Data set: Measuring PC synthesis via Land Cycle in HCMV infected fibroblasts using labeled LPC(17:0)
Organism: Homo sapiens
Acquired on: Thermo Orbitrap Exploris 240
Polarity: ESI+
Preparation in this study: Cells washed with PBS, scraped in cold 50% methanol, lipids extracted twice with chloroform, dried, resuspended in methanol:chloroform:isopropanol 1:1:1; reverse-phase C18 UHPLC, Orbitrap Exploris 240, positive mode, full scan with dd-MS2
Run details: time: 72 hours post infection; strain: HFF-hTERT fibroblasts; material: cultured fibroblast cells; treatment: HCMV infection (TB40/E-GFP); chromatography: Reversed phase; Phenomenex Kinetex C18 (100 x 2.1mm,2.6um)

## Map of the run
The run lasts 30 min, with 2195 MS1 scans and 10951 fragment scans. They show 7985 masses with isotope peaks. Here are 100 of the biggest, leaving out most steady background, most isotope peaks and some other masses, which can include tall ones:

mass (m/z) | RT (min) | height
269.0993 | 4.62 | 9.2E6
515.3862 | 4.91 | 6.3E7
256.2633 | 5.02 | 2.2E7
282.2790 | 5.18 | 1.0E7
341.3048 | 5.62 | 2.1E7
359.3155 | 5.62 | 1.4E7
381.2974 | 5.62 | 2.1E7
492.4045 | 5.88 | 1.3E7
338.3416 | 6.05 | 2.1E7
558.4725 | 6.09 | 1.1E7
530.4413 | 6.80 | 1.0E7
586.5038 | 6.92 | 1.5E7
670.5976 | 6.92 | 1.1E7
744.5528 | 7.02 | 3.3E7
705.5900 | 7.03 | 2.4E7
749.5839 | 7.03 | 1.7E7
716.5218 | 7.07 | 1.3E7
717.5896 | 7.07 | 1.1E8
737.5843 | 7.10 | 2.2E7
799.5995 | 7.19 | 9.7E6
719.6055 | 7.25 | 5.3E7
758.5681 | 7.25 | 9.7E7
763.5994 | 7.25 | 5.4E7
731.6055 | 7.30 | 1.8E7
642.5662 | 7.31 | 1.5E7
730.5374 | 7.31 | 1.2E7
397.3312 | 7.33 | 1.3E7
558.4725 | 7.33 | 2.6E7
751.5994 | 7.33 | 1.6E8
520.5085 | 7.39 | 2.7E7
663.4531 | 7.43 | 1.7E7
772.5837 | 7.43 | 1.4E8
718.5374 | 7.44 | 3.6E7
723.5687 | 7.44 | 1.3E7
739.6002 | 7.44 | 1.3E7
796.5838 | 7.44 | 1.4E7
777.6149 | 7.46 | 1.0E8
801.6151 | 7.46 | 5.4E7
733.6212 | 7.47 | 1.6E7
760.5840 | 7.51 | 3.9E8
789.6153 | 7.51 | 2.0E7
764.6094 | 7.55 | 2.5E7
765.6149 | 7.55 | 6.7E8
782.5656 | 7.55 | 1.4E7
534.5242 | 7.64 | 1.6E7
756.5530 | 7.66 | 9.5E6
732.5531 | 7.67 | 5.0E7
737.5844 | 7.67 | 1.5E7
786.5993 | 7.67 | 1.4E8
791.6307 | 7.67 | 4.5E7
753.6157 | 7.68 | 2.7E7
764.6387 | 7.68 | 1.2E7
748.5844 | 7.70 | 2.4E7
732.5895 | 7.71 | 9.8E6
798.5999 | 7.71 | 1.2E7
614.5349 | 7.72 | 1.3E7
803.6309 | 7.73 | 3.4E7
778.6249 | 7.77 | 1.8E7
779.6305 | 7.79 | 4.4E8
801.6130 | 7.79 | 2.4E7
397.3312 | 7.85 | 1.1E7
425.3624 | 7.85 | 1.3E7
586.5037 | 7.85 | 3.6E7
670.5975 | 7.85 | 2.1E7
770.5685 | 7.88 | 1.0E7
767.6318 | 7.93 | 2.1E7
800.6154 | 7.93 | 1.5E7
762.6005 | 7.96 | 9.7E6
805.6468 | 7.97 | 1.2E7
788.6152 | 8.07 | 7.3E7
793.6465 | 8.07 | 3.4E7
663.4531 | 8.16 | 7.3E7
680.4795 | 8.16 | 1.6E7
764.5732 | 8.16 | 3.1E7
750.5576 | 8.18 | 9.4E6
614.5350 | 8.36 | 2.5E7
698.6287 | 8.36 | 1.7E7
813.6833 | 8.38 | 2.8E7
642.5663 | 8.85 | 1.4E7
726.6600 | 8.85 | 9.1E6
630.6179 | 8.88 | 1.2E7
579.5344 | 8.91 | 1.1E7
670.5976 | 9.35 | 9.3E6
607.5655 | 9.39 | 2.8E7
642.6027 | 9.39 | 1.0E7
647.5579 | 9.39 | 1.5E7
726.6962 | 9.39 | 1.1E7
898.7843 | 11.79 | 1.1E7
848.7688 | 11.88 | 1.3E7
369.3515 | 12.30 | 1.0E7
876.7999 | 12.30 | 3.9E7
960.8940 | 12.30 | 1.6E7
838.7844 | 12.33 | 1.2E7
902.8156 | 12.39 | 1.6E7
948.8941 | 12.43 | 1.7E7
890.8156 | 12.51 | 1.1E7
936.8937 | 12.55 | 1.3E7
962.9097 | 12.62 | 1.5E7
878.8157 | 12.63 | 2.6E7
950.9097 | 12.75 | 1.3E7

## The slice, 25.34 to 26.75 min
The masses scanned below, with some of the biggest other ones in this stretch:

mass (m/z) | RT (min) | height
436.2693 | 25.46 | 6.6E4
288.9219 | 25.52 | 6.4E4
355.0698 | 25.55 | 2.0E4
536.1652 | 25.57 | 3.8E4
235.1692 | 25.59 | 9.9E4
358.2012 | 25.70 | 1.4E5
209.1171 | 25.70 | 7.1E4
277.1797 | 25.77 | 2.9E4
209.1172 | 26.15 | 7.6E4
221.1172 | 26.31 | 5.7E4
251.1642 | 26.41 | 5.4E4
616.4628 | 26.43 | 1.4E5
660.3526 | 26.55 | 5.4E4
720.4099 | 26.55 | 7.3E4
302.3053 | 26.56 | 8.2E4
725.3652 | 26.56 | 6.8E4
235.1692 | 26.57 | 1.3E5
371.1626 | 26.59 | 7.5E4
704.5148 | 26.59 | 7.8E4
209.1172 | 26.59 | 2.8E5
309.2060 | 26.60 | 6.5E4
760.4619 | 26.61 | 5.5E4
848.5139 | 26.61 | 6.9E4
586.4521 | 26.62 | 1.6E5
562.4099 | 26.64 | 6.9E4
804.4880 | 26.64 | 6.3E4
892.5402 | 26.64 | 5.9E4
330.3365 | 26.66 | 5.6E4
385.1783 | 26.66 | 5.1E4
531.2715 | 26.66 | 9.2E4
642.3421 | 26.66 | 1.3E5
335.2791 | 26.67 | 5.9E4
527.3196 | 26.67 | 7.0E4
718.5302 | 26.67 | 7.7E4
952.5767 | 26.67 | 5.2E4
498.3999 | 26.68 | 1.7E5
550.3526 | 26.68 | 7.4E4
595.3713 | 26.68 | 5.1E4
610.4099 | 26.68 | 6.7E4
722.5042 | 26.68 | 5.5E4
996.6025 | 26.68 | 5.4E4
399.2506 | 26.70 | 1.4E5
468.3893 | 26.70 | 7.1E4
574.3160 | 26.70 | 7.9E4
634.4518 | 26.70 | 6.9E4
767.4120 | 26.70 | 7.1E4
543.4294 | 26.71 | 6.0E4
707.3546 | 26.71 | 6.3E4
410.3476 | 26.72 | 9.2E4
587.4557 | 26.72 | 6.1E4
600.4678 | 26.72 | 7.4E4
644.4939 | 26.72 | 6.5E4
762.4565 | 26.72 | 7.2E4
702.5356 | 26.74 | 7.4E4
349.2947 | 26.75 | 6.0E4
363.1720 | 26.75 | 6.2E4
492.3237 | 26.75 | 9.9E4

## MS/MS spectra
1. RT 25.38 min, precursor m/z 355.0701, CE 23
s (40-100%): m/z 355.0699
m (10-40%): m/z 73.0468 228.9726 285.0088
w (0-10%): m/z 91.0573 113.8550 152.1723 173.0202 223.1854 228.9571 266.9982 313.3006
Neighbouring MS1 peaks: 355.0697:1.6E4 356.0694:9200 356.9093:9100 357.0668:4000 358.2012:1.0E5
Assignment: Reads as siloxane background ion. Confidence 0.95.

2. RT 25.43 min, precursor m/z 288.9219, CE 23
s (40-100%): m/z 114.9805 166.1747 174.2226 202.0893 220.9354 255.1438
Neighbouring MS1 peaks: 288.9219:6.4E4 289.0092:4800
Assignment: Reads as inorganic or metal-containing ion. This scan alone may not settle the call. Confidence 0.78.

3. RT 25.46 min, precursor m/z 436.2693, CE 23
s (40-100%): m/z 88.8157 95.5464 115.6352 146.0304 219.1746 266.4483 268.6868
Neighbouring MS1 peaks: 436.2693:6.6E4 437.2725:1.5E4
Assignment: Tentative composition C24H38NO6+. This ion alone may not settle the call. Much of the strong signal is not assigned to this ion.

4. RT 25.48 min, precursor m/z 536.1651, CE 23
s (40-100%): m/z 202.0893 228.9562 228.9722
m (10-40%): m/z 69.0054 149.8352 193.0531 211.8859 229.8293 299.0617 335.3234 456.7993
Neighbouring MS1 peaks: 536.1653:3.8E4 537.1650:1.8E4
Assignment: Reads as siloxane background ion. This scan alone may not settle the call. Confidence 0.93.

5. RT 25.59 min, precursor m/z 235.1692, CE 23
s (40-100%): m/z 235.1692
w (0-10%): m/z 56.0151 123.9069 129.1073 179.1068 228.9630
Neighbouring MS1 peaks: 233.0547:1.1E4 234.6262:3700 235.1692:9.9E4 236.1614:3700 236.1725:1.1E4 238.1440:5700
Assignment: Tentative composition C15H23O2+.

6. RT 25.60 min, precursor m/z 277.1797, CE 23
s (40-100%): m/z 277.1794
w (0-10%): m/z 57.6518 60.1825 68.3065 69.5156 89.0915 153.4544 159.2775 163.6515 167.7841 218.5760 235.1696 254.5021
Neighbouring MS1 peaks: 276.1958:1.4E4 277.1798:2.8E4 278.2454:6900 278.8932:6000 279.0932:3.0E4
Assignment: Tentative composition C17H25O3+. This scan alone may not settle the call.

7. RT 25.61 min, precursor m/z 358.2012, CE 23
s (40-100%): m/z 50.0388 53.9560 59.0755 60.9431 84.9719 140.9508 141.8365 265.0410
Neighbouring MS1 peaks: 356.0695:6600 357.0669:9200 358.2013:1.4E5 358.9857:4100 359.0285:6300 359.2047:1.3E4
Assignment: Tentative composition C21H28NO4+. This scan alone may not settle the call. Much of the strong signal is not assigned to this ion.

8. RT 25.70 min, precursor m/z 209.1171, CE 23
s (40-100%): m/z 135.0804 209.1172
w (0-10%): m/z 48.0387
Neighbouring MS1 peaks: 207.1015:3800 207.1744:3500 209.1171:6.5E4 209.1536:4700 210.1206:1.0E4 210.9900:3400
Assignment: The ion is C12H17O3+. Confidence 0.99.
Assigned peaks: 209.1172 C12H17O3+ (precursor); 135.0804 C9H11O+

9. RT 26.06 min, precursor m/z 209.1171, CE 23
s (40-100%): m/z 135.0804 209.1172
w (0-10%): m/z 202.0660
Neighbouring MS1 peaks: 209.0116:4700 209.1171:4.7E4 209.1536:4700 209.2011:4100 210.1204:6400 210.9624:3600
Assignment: The ion is C12H17O3+. Confidence 0.99.
Assigned peaks: 209.1172 C12H17O3+ (precursor); 135.0804 C9H11O+

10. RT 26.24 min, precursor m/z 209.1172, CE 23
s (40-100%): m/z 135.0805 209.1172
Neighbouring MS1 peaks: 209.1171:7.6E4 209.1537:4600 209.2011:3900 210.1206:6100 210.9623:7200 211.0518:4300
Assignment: The ion is C12H17O3+. Confidence 0.95.
Assigned peaks: 209.1172 C12H17O3+ (precursor); 135.0805 C9H11O+
Structure candidates for C12H16O3 [M+H]+, most likely first: ethyl 2-(4-methoxyphenyl)propanoate, CCOC(=O)C(C)c1ccc(OC)cc1 (15%); none of these (85%)

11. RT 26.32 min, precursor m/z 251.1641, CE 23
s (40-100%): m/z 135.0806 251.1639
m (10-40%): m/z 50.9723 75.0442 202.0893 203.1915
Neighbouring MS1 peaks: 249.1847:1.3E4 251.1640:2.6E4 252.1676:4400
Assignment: The ion is C15H23O3+. Confidence 0.94.
Assigned peaks: 251.1639 C15H23O3+ (precursor); 135.0806 C9H11O+; 75.0442 C3H7O2+

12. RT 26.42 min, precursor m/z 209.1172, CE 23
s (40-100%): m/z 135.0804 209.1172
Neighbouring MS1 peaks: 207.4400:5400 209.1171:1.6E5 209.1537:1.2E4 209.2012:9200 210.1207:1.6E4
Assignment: The ion is C12H17O3+. Confidence 0.99.
Assigned peaks: 209.1172 C12H17O3+ (precursor); 135.0804 C9H11O+
Structure candidates for C12H16O3 [M+H]+, most likely first: ethyl 2-(4-methoxyphenyl)propanoate, CCOC(=O)C(C)c1ccc(OC)cc1 (10%); none of these (90%)

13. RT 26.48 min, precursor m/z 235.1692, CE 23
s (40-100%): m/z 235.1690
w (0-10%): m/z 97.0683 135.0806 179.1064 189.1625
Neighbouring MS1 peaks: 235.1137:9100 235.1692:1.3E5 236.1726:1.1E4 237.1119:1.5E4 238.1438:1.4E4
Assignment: The ion is C15H23O2+. Confidence 0.99.
Assigned peaks: 235.1690 C15H23O2+ (precursor); 179.1064 C11H15O2+; 135.0806 C9H11O+

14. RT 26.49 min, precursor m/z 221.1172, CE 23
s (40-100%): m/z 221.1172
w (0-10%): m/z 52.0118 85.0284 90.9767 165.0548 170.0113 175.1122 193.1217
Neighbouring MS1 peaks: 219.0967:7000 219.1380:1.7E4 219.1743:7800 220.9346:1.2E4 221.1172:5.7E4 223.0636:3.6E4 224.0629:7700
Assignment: The ion is C13H17O3+. Confidence 0.97.
Assigned peaks: 221.1172 C13H17O3+ (precursor); 193.1217 C12H17O2+; 175.1122 C12H15O+; 165.0548 C9H9O3+; 85.0284 C4H5O2+

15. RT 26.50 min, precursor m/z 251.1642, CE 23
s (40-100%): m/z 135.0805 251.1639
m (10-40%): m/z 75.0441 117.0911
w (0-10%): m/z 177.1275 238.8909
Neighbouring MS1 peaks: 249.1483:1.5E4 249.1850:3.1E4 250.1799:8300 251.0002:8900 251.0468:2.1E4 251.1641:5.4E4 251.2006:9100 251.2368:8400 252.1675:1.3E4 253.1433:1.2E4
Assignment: The ion is C15H23O3+. Confidence 1.00.
Assigned peaks: 251.1639 C15H23O3+ (precursor); 177.1275 C12H17O+; 135.0805 C9H11O+; 117.0911 C6H13O2+; 75.0441 C3H7O2+

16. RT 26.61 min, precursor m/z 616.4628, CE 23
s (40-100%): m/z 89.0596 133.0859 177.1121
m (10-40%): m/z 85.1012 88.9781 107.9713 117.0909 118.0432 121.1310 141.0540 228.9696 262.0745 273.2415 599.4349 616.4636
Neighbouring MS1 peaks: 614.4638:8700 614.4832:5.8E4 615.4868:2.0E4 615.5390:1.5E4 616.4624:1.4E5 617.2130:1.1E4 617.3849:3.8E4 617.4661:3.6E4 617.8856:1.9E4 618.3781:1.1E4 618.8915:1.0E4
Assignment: Ion C30H66NO11+, likely [M+NH4]+ of C30H62O11; structure open. Confidence 0.94. Likely class: Organooxygen compounds.
Assigned peaks: 616.4636 C30H66NO11+ (precursor); 599.4349 C30H63O11+; 273.2415 C16H33O3+; 177.1121 C8H17O4+; 141.0540 C7H9O3+; 133.0859 C6H13O3+; 117.0909 C6H13O2+; 89.0596 C4H9O2+; 85.1012 C6H13+
Structure candidates for C30H62O11 [M+NH4]+, most likely first: CCCCCCCCCCOCCOCCOCCOCCOCCOCCOCCOCCOCCOCCO (51%); none of these (49%)

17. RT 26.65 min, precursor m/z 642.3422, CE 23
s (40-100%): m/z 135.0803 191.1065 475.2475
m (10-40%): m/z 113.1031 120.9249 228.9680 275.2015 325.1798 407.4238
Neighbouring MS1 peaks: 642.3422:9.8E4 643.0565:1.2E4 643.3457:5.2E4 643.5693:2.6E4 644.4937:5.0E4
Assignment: Ion C39H48NO7+, likely [M+NH4]+ of C39H44O7; structure open. Confidence 0.94. Likely class: Benzene and substituted derivatives.
Assigned peaks: 475.2475 C30H35O5+; 325.1798 C21H25O3+; 191.1065 C12H15O2+; 135.0803 C9H11O+
Structure candidates for C39H44O7 [M+NH4]+, most likely first: CC(C)(c1ccc(OCC(O)COc2ccc(C(C)(C)c3ccc(OCC4CO4)cc3)cc2)cc1)c1ccc(OCC2CO2)cc1 (46%); none of these (54%)

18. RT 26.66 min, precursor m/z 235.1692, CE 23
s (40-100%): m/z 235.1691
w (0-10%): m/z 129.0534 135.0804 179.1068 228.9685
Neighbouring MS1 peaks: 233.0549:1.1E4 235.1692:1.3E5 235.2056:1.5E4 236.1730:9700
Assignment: The ion is C15H23O2+. Confidence 0.98.
Assigned peaks: 235.1691 C15H23O2+ (precursor); 179.1068 C11H15O2+; 135.0804 C9H11O+

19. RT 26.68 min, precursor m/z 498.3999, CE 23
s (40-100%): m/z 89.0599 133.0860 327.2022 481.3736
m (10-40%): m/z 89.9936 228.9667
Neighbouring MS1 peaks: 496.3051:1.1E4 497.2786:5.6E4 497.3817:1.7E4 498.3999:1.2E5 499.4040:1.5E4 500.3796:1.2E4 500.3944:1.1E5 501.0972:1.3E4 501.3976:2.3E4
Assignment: Ion C25H56NO8+, likely [M+NH4]+ of C25H52O8; structure open. Confidence 0.94. Likely class: Organooxygen compounds.
Assigned peaks: 481.3736 C25H53O8+; 327.2022 C14H31O8+; 133.0860 C6H13O3+; 89.0599 C4H9O2+
Structure candidates for C25H52O8 [M+NH4]+, most likely first: CCCCCCCCCCCOCCOCCOCCOCCOCCOCCOCCO (51%); none of these (49%)

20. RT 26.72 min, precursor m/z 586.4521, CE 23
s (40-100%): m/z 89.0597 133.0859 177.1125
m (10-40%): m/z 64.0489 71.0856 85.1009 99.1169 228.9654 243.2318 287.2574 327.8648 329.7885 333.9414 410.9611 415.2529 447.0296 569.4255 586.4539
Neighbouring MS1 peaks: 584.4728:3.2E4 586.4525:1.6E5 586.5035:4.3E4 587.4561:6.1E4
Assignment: Ion C29H64NO10+, likely [M+NH4]+ of C29H60O10; structure open. Confidence 0.95. Likely class: Organooxygen compounds.
Assigned peaks: 586.4539 C29H64NO10+ (precursor); 569.4255 C29H61O10+; 415.2529 C18H39O10+; 287.2574 C17H35O3+; 243.2318 C15H31O2+; 177.1125 C8H17O4+; 133.0859 C6H13O3+; 99.1169 C7H15+; 89.0597 C4H9O2+; 85.1009 C6H13+; 71.0856 C5H11+
Structure candidates for C29H60O10 [M+NH4]+, most likely first: CCCCCCCCCCCOCCOCCOCCOCCOCCOCCOCCOCCOCCO (52%); none of these (48%)

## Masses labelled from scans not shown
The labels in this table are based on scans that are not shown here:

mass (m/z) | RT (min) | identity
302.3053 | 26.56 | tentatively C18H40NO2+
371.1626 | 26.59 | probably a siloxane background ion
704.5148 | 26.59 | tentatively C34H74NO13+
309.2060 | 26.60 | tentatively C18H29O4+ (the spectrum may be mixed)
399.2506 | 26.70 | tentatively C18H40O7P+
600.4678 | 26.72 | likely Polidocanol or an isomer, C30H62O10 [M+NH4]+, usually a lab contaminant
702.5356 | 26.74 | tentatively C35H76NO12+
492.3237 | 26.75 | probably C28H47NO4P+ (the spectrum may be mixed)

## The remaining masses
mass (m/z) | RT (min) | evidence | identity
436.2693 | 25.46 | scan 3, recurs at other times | tentatively C24H38NO6+ (the spectrum may be mixed) (perhaps background, or a peak's tail)
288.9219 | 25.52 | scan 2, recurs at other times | probably an inorganic or metal-containing ion (perhaps background, or a peak's tail)
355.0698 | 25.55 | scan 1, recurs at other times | probably a siloxane background ion (perhaps background, or a peak's tail)
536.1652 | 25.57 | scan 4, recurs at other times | probably a siloxane background ion (perhaps background, or a peak's tail)
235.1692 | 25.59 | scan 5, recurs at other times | tentatively C15H23O2+ (perhaps background, or a peak's tail)
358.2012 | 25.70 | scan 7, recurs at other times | tentatively C21H28NO4+ (the spectrum may be mixed) (perhaps background, or a peak's tail)
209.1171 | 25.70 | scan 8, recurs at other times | C12H17O3+ (perhaps background, or a peak's tail)
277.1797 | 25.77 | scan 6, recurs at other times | tentatively C17H25O3+ (perhaps background, or a peak's tail)
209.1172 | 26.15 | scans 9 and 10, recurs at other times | C12H17O3+ (perhaps background, or a peak's tail)
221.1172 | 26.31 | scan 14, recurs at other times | C13H17O3+ (perhaps background, or a peak's tail)
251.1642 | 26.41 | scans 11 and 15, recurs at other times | C15H23O3+ (perhaps background, or a peak's tail)
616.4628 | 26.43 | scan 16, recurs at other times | probably C30H62O11 [M+NH4]+ (perhaps background, or a peak's tail)
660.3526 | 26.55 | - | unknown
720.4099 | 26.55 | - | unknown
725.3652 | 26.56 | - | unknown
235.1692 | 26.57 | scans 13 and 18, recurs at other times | C15H23O2+ (perhaps background, or a peak's tail)
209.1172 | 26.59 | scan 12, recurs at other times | C12H17O3+ (perhaps background, or a peak's tail)
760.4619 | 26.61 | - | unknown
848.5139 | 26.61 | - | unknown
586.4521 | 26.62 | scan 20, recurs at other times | probably C29H60O10 [M+NH4]+ (perhaps background, or a peak's tail)
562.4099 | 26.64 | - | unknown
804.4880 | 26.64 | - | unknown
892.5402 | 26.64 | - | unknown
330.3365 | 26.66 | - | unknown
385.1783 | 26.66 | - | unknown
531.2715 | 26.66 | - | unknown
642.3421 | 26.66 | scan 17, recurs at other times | probably C39H44O7 [M+NH4]+ (perhaps background, or a peak's tail)
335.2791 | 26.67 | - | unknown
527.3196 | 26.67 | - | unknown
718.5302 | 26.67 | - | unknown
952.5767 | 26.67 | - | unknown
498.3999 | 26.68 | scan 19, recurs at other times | probably C25H52O8 [M+NH4]+ (perhaps background, or a peak's tail)
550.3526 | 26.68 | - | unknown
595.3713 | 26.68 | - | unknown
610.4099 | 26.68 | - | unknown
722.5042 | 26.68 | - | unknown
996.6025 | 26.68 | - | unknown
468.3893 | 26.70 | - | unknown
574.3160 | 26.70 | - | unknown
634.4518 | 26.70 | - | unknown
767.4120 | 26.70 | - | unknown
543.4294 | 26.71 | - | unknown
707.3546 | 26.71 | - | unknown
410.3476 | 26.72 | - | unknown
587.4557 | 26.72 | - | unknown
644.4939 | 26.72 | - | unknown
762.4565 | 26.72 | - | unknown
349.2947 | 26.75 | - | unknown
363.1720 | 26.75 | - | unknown